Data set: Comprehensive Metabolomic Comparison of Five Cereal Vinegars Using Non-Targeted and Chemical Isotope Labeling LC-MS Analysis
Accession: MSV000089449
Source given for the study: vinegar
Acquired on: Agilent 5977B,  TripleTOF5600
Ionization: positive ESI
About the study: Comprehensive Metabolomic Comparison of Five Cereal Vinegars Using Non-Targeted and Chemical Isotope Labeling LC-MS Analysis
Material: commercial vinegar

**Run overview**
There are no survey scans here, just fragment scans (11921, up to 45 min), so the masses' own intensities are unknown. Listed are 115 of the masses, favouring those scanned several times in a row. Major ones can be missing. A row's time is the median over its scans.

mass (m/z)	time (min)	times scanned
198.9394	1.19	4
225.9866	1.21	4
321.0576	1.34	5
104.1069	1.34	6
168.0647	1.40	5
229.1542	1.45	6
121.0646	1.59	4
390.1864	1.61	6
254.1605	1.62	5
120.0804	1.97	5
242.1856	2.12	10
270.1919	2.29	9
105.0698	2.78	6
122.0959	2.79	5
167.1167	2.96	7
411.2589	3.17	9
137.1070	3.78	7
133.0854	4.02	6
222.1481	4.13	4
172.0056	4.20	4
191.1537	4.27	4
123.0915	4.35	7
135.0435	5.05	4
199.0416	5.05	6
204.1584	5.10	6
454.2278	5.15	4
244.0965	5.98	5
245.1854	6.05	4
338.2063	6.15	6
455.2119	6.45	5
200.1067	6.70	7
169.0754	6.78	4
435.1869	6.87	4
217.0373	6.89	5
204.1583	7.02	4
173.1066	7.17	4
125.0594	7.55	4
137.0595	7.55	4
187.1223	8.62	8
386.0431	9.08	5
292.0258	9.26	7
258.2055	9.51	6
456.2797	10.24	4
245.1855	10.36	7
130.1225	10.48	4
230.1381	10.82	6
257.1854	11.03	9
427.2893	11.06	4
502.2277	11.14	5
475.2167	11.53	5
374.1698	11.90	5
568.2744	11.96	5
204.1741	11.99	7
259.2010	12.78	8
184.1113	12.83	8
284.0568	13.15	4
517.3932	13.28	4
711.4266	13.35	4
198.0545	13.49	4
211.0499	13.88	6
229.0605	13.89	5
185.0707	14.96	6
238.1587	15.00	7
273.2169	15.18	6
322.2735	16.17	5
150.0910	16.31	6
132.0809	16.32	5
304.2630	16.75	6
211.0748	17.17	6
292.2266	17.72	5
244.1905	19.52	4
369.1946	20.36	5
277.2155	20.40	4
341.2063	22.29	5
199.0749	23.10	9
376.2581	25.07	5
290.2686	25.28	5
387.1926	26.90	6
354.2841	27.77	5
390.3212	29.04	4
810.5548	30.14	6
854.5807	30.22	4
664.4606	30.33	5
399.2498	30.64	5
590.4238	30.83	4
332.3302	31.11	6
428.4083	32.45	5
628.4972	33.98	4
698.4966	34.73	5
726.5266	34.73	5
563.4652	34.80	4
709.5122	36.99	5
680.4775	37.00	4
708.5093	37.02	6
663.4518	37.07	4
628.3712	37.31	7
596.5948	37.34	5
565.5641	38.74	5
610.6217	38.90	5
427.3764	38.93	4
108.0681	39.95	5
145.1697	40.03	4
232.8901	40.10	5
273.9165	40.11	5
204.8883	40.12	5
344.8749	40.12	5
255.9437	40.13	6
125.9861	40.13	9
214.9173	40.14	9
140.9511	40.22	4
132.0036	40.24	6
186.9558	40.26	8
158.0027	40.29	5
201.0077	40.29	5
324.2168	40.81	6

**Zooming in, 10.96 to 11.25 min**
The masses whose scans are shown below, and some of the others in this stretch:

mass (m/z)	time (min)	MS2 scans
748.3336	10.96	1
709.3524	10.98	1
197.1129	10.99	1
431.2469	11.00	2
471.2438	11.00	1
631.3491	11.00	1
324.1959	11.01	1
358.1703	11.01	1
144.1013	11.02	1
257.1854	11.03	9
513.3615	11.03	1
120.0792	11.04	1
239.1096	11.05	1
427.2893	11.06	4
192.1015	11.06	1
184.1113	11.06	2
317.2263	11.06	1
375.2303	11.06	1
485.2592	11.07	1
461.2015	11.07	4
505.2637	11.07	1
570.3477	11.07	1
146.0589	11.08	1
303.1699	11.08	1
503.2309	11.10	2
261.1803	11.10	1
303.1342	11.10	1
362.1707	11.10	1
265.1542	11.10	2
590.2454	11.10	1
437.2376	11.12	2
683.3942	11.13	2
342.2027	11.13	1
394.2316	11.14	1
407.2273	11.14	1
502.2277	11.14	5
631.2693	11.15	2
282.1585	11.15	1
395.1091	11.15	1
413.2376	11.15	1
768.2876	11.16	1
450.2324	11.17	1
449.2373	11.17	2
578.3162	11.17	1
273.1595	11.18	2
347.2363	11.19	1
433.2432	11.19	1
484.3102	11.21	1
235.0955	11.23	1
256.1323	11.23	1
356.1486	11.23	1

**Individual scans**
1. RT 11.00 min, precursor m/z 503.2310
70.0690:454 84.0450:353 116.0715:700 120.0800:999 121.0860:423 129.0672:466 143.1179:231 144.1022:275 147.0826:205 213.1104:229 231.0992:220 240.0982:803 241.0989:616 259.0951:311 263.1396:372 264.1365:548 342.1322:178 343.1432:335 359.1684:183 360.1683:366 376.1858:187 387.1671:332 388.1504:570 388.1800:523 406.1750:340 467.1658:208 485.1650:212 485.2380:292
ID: C24H32N5O7+; most likely C24H31N5O7 as [M+H]+. No structure assigned. What was isolated is the M+1 isotope of that ion.

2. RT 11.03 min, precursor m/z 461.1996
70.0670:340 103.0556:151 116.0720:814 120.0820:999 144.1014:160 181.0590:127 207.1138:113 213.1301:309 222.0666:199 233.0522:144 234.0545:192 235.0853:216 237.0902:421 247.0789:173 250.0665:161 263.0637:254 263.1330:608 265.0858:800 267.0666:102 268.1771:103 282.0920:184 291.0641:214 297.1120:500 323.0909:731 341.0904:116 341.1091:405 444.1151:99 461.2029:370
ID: Ion formula probably C22H29N4O7+. This scan alone may not settle the call.
Annotated peaks:
  461.2029: C22H29N4O7+ (precursor)
  341.1091: C13H17N4O7+
  341.0904: C18H15NO6+•
  323.0909: C19H15O5+
  282.0920: C20H12NO+
  267.0666: C16H11O4+
  265.0858: C17H13O3+
  263.0637: C7H11N4O7+
  247.0789: C8H13N3O6+•
  237.0902: C16H13O2+
  235.0853: C15H11N2O+
  234.0545: C15H8NO2+
  233.0522: C6H9N4O6+
  222.0666: C13H8N3O+
  207.1138: C11H15N2O2+
  144.1014: C7H14NO2+
  120.0820: C8H10N+

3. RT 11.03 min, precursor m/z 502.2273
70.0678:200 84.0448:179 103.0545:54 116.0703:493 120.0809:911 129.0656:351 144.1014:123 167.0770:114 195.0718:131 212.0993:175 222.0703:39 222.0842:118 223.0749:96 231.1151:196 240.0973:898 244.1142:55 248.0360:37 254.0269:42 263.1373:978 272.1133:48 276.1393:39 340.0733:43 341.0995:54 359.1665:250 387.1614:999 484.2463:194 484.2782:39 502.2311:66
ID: C24H32N5O7+; most likely C24H31N5O7 as [M+H]+. No structure assigned.
Annotated peaks:
  502.2311: C24H32N5O7+ (precursor)
  359.1665: C15H25N3O7+•
  244.1142: C6H18N3O7+
  240.0973: C10H14N3O4+
  223.0749: C15H11O2+
  222.0842: C5H12N5O5+
  195.0718: C4H11N4O5+
  144.1014: C7H14NO2+
  129.0656: C5H9N2O2+
  120.0809: C8H10N+
  116.0703: C5H10NO2+
  103.0545: C8H7+
  84.0448: C4H6NO+
Candidates for C24H31N5O7 [M+H]+, with the chance of each:
  17% NC(=O)CCC(NC(=O)C1CCC(=O)N1)C(=O)NC(Cc1ccccc1)C(=O)N1CCCC1C(=O)O (in silico)
  83% not listed

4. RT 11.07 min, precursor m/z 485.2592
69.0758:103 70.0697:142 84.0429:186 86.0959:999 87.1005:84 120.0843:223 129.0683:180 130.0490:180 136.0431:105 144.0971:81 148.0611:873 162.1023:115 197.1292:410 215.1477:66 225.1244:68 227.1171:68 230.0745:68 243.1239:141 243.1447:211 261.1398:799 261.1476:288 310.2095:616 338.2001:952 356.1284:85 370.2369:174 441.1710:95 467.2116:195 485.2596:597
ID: Small ions: 162.1023 C9H12N3+, 86.0959 C5H12N+. Often a marker: 86.0959 (leucine or isoleucine immonium); isomers are possible.

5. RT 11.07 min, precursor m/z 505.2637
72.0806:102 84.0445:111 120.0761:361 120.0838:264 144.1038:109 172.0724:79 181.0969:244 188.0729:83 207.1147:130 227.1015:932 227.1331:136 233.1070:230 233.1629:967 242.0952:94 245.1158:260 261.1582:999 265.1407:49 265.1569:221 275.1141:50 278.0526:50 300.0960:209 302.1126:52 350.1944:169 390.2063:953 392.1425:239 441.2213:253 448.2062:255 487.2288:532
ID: Small ions: 84.0445 C4H6NO+, 72.0806 C4H10N+.

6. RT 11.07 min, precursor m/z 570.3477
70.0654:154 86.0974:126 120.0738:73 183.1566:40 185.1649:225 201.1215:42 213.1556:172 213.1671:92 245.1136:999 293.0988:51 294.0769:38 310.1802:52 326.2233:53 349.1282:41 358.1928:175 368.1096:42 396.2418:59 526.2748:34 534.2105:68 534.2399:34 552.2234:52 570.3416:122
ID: C27H48N5O8+; most likely C27H47N5O8 as [M+H]+. No structure assigned. Likely class: Polypeptides.
Annotated peaks:
  358.1928: C11H28N5O8+
  310.1802: C20H24NO2+
  293.0988: C10H17N2O8+
  245.1136: C10H17N2O5+
  185.1649: C10H21N2O+
  86.0974: C5H12N+
  70.0654: C4H8N+

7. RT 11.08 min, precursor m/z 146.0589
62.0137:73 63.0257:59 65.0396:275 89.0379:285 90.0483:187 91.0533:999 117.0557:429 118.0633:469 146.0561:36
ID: Ion formula C9H8NO+; adduct and structure open. This scan alone may not settle the call.
Annotated peaks:
  91.0533: C7H7+
  89.0379: C7H5+
  65.0396: C5H5+

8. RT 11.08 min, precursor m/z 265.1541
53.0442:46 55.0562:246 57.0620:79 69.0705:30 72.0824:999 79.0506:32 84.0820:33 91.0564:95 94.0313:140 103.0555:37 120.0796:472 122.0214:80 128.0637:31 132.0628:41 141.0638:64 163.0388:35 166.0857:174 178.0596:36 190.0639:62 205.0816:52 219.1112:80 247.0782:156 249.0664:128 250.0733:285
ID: Ion formula C14H21N2O3+; adduct and structure open. This scan alone may not settle the call. Some main peaks are unassigned, so the spectrum may be mixed.

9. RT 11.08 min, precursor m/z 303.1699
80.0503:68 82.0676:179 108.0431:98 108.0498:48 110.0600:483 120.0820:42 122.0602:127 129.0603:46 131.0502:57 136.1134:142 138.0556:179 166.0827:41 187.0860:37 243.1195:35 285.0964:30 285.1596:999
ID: Ion formula C17H23N2O3+; adduct and structure open.
Annotated peaks:
  285.1596: C17H21N2O2+
  138.0556: C7H8NO2+
  131.0502: C9H7O+
  122.0602: C7H8NO+
  110.0600: C6H8NO+
  80.0503: C5H6N+

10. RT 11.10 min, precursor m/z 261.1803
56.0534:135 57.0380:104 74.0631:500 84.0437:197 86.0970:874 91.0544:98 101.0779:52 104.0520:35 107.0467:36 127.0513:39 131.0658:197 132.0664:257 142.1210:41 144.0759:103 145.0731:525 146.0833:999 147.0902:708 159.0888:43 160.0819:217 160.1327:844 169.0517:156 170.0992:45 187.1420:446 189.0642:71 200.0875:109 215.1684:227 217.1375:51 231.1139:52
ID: Ion formula probably C12H25N2O4+.
Annotated peaks:
  160.1327: C8H18NO2+
  146.0833: C9H10N2+•
  132.0664: C5H10NO3+
  91.0544: C7H7+
  86.0970: C5H12N+
  84.0437: C4H6NO+

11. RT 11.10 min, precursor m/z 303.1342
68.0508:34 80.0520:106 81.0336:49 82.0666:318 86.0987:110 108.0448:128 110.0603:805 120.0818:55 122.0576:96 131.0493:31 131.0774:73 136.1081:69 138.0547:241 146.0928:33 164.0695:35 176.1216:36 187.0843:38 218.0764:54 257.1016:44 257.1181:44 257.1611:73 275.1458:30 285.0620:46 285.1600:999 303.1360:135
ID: Ion formula probably C16H19N2O4+. This scan alone may not settle the call.

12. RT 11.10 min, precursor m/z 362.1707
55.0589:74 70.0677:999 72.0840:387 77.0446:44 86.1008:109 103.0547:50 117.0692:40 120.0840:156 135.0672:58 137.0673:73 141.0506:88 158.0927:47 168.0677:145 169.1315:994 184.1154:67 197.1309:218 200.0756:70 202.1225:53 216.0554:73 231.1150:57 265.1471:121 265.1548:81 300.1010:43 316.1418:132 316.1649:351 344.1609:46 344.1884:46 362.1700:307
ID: Ion formula probably C18H24N3O5+. This ion alone may not settle the call. Some main peaks are unassigned, so the spectrum may be mixed.

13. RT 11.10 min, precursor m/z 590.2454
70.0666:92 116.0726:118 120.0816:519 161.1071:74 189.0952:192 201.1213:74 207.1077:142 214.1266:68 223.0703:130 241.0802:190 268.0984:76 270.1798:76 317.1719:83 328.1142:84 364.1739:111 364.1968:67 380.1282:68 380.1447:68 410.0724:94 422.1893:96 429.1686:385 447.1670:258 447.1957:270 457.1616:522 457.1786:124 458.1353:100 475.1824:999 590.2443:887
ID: Small ions: 161.1071 C10H13N2+, 120.0816 C8H10N+. Often a marker: 120.0816 (phenylalanine immonium); isomers are possible.

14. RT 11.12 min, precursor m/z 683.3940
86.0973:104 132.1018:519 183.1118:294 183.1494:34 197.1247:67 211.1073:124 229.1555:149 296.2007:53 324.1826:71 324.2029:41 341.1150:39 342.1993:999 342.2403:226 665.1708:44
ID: Ion formula C32H55N6O10+; adduct and structure open.
Annotated peaks:
  342.1993: C11H28N5O7+
  296.2007: C20H26NO+
  229.1555: C11H21N2O3+
  211.1073: C10H15N2O3+
  197.1247: C5H17N4O4+
  132.1018: C6H14NO2+
  86.0973: C5H12N+

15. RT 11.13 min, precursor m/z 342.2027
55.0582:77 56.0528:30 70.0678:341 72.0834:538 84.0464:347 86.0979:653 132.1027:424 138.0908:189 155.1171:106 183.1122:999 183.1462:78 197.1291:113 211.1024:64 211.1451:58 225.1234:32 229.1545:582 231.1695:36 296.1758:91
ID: C16H28N3O5+; most likely C16H27N3O5 as [M+H]+. No structure assigned. Likely class: Carboxylic acids and derivatives.
Annotated peaks:
  229.1545: C11H21N2O3+
  211.1451: C11H19N2O2+
  197.1291: C10H17N2O2+
  183.1122: C9H15N2O2+
  155.1171: C8H15N2O+
  138.0908: C8H12NO+
  132.1027: C6H14NO2+
Candidates for C16H27N3O5 [M+H]+, with the chance of each:
  9% CC(C)CC(NC(=O)C(NC(=O)C1CCC(=O)N1)C(C)C)C(=O)O (in silico)
  4% CCC(C)C(NC(=O)C(NC(=O)C1CCC(=O)N1)C(C)C)C(=O)O (in silico)
  87% not listed

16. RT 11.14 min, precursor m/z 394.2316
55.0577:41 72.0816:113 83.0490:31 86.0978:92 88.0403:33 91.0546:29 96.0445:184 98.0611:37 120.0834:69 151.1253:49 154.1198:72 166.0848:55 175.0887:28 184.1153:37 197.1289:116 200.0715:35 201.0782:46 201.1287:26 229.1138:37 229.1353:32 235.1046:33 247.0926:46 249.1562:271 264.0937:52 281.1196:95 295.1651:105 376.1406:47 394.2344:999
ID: Small ions: 98.0611 C5H8NO+, 91.0546 C7H7+, 88.0403 C3H6NO2+, 72.0816 C4H10N+.

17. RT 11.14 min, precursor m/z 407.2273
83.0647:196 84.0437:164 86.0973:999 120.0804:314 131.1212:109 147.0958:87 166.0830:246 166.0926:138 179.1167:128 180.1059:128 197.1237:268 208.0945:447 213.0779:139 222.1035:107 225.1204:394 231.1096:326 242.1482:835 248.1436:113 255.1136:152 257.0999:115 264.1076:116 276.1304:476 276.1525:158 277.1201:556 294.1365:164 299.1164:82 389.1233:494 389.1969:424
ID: Ion formula probably C20H31N4O5+.
Annotated peaks:
  389.1969: C20H27N3O5+•
  294.1365: C18H18N2O2+•
  277.1201: C14H17N2O4+
  257.0999: C10H15N3O5+•
  248.1436: C18H18N+
  231.1096: C8H15N4O4+
  225.1204: C6H17N4O5+
  222.1035: C14H12N3+
  213.0779: C11H9N4O+
  208.0945: C9H12N4O2+•
  197.1237: C5H17N4O4+
  179.1167: C10H15N2O+
  166.0830: C4H12N3O4+
  120.0804: C8H10N+
  86.0973: C5H12N+
  84.0437: C4H6NO+
Candidates for C20H30N4O5 [M+H]+, with the chance of each:
  18% Ile-Gln-Phe, CCC(C)C(N)C(=O)NC(CCC(N)=O)C(=O)NC(Cc1ccccc1)C(=O)O
  11% Gln-Ile-Phe, CCC(C)C(NC(=O)C(N)CCC(N)=O)C(=O)NC(Cc1ccccc1)C(=O)O
  7% Leu-Gln-Phe, CC(C)CC(N)C(=O)NC(CCC(N)=O)C(=O)NC(Cc1ccccc1)C(=O)O
  4% Gln-Leu-Phe, CC(C)CC(NC(=O)C(N)CCC(N)=O)C(=O)NC(Cc1ccccc1)C(=O)O
  60% not listed

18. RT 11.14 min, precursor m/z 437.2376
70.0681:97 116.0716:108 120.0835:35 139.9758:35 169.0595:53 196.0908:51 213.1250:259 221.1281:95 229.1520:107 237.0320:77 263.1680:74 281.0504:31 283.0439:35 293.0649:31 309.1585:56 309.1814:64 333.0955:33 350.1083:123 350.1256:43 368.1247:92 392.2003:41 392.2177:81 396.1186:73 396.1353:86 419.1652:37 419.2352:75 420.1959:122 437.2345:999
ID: Neutral losses: CH3NO to 392.2177. Small ions: 116.0716 C5H10NO2+.

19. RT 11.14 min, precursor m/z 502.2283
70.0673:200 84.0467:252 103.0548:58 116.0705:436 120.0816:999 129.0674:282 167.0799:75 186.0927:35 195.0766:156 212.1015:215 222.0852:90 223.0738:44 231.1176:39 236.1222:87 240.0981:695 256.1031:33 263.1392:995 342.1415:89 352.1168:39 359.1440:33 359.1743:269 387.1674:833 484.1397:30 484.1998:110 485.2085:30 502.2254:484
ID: C24H32N5O7+; most likely C24H31N5O7 as [M+H]+. No structure assigned.
Annotated peaks:
  502.2254: C24H32N5O7+ (precursor)
  387.1674: C19H23N4O5+
  342.1415: C13H20N5O6+
  263.1392: C14H19N2O3+
  240.0981: C10H14N3O4+
  195.0766: C9H11N2O3+
  120.0816: C8H10N+
  116.0705: C5H10NO2+
  103.0548: C8H7+
Candidates for C24H31N5O7 [M+H]+, with the chance of each:
  17% NC(=O)CCC(NC(=O)C1CCC(=O)N1)C(=O)NC(Cc1ccccc1)C(=O)N1CCCC1C(=O)O (in silico)
  83% not listed

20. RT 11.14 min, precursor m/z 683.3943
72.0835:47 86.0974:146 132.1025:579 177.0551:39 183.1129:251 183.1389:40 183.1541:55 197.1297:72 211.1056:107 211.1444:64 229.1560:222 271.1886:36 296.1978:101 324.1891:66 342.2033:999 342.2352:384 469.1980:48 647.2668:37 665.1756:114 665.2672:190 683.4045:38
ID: Ion formula C32H55N6O10+; adduct and structure open.
Annotated peaks:
  683.4045: C32H55N6O10+ (precursor)
  342.2352: C12H32N5O6+
  342.2033: C16H28N3O5+
  324.1891: C11H26N5O6+
  296.1978: C15H26N3O3+
  229.1560: C11H21N2O3+
  211.1444: C11H19N2O2+
  197.1297: C10H17N2O2+
  183.1129: C9H15N2O2+
  132.1025: C6H14NO2+
  86.0974: C5H12N+

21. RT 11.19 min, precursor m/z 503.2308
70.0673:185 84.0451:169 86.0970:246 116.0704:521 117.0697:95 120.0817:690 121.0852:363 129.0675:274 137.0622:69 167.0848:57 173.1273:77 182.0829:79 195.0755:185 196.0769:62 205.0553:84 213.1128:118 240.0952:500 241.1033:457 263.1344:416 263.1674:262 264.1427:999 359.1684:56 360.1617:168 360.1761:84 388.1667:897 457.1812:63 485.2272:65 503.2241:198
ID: C24H32N5O7+; most likely C24H31N5O7 as [M+H]+. No structure assigned. What was isolated is the M+1 isotope of that ion.

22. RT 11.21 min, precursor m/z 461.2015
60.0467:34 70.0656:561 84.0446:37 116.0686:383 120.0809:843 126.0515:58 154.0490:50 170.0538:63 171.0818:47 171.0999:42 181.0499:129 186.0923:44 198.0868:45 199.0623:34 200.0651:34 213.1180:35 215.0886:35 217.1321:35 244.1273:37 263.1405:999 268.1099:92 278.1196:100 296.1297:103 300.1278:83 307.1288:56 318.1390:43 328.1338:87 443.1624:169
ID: C22H29N4O7+; most likely C22H28N4O7 as [M+H]+. No structure assigned.
Annotated peaks:
  307.1288: C15H19N2O5+
  296.1297: C18H18NO3+
  278.1196: C18H16NO2+
  263.1405: C14H19N2O3+
  198.0868: C8H12N3O3+
  186.0923: C12H12NO+
  120.0809: C8H10N+
  70.0656: C4H8N+

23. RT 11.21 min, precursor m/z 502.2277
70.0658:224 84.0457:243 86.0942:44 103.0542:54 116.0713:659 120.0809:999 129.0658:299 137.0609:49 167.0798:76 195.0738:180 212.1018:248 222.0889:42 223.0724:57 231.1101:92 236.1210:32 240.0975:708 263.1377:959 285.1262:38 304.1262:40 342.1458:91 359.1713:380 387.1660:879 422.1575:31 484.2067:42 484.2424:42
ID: C24H32N5O7+; most likely C24H31N5O7 as [M+H]+. No structure assigned.
Annotated peaks:
  387.1660: C19H23N4O5+
  359.1713: C18H23N4O4+
  342.1458: C18H20N3O4+
  240.0975: C10H14N3O4+
  223.0724: C10H11N2O4+
  212.1018: C9H14N3O3+
  137.0609: C8H9O2+
  129.0658: C5H9N2O2+
  120.0809: C8H10N+
  116.0713: C5H10NO2+
  103.0542: C8H7+
  70.0658: C4H8N+
Candidates for C24H31N5O7 [M+H]+, with the chance of each:
  17% NC(=O)CCC(NC(=O)C1CCC(=O)N1)C(=O)NC(Cc1ccccc1)C(=O)N1CCCC1C(=O)O (in silico)
  83% not listed

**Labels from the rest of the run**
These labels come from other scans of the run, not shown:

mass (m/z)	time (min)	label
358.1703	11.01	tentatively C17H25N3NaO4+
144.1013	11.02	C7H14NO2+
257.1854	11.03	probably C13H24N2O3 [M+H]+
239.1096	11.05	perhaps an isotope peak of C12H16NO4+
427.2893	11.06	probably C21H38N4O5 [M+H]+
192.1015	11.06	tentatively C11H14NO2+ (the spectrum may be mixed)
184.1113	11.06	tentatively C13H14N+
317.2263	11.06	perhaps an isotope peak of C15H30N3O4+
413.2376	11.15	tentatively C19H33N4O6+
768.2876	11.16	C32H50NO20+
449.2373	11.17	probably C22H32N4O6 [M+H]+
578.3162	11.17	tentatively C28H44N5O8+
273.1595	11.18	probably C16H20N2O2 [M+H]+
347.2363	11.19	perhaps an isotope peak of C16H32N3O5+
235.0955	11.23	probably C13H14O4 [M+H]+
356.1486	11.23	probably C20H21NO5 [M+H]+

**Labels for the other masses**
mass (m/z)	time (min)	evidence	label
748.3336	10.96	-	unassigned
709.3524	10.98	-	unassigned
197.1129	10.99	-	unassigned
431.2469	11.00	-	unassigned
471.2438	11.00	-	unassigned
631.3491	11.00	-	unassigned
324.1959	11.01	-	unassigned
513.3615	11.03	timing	probably [2M+H]+ of the molecule that gives 257.1854 (C13H24N2O3)
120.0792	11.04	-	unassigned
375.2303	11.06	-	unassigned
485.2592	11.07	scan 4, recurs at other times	unassigned (perhaps background, or a peak's tail)
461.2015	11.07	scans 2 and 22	probably C22H28N4O7 [M+H]+
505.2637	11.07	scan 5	unassigned
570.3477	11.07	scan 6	probably C27H47N5O8 [M+H]+
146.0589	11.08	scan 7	probably C9H8NO+
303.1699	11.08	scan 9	C17H23N2O3+
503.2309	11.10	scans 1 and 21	perhaps an isotope peak of C24H32N5O7+
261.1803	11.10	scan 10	tentatively C12H25N2O4+
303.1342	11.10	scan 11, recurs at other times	tentatively C16H19N2O4+ (perhaps background, or a peak's tail)
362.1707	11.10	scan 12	tentatively C18H24N3O5+ (the spectrum may be mixed)
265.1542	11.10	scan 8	probably C14H21N2O3+ (the spectrum may be mixed)
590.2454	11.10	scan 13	unassigned
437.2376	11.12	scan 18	unassigned
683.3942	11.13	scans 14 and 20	C32H55N6O10+
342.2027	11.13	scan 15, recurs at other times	probably C16H27N3O5 [M+H]+ (perhaps background, or a peak's tail)
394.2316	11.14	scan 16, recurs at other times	unassigned (perhaps background, or a peak's tail)
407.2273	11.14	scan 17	tentatively C20H31N4O5+
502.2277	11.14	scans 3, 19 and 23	probably C24H31N5O7 [M+H]+
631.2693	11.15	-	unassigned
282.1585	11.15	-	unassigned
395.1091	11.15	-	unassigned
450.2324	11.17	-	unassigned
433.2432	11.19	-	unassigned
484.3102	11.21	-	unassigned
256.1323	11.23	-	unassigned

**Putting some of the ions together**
- At 11.03 min, 2 masses probably come from one molecule, C13H24N2O3: 257.1854 [M+H]+ and 513.3615 [2M+H]+.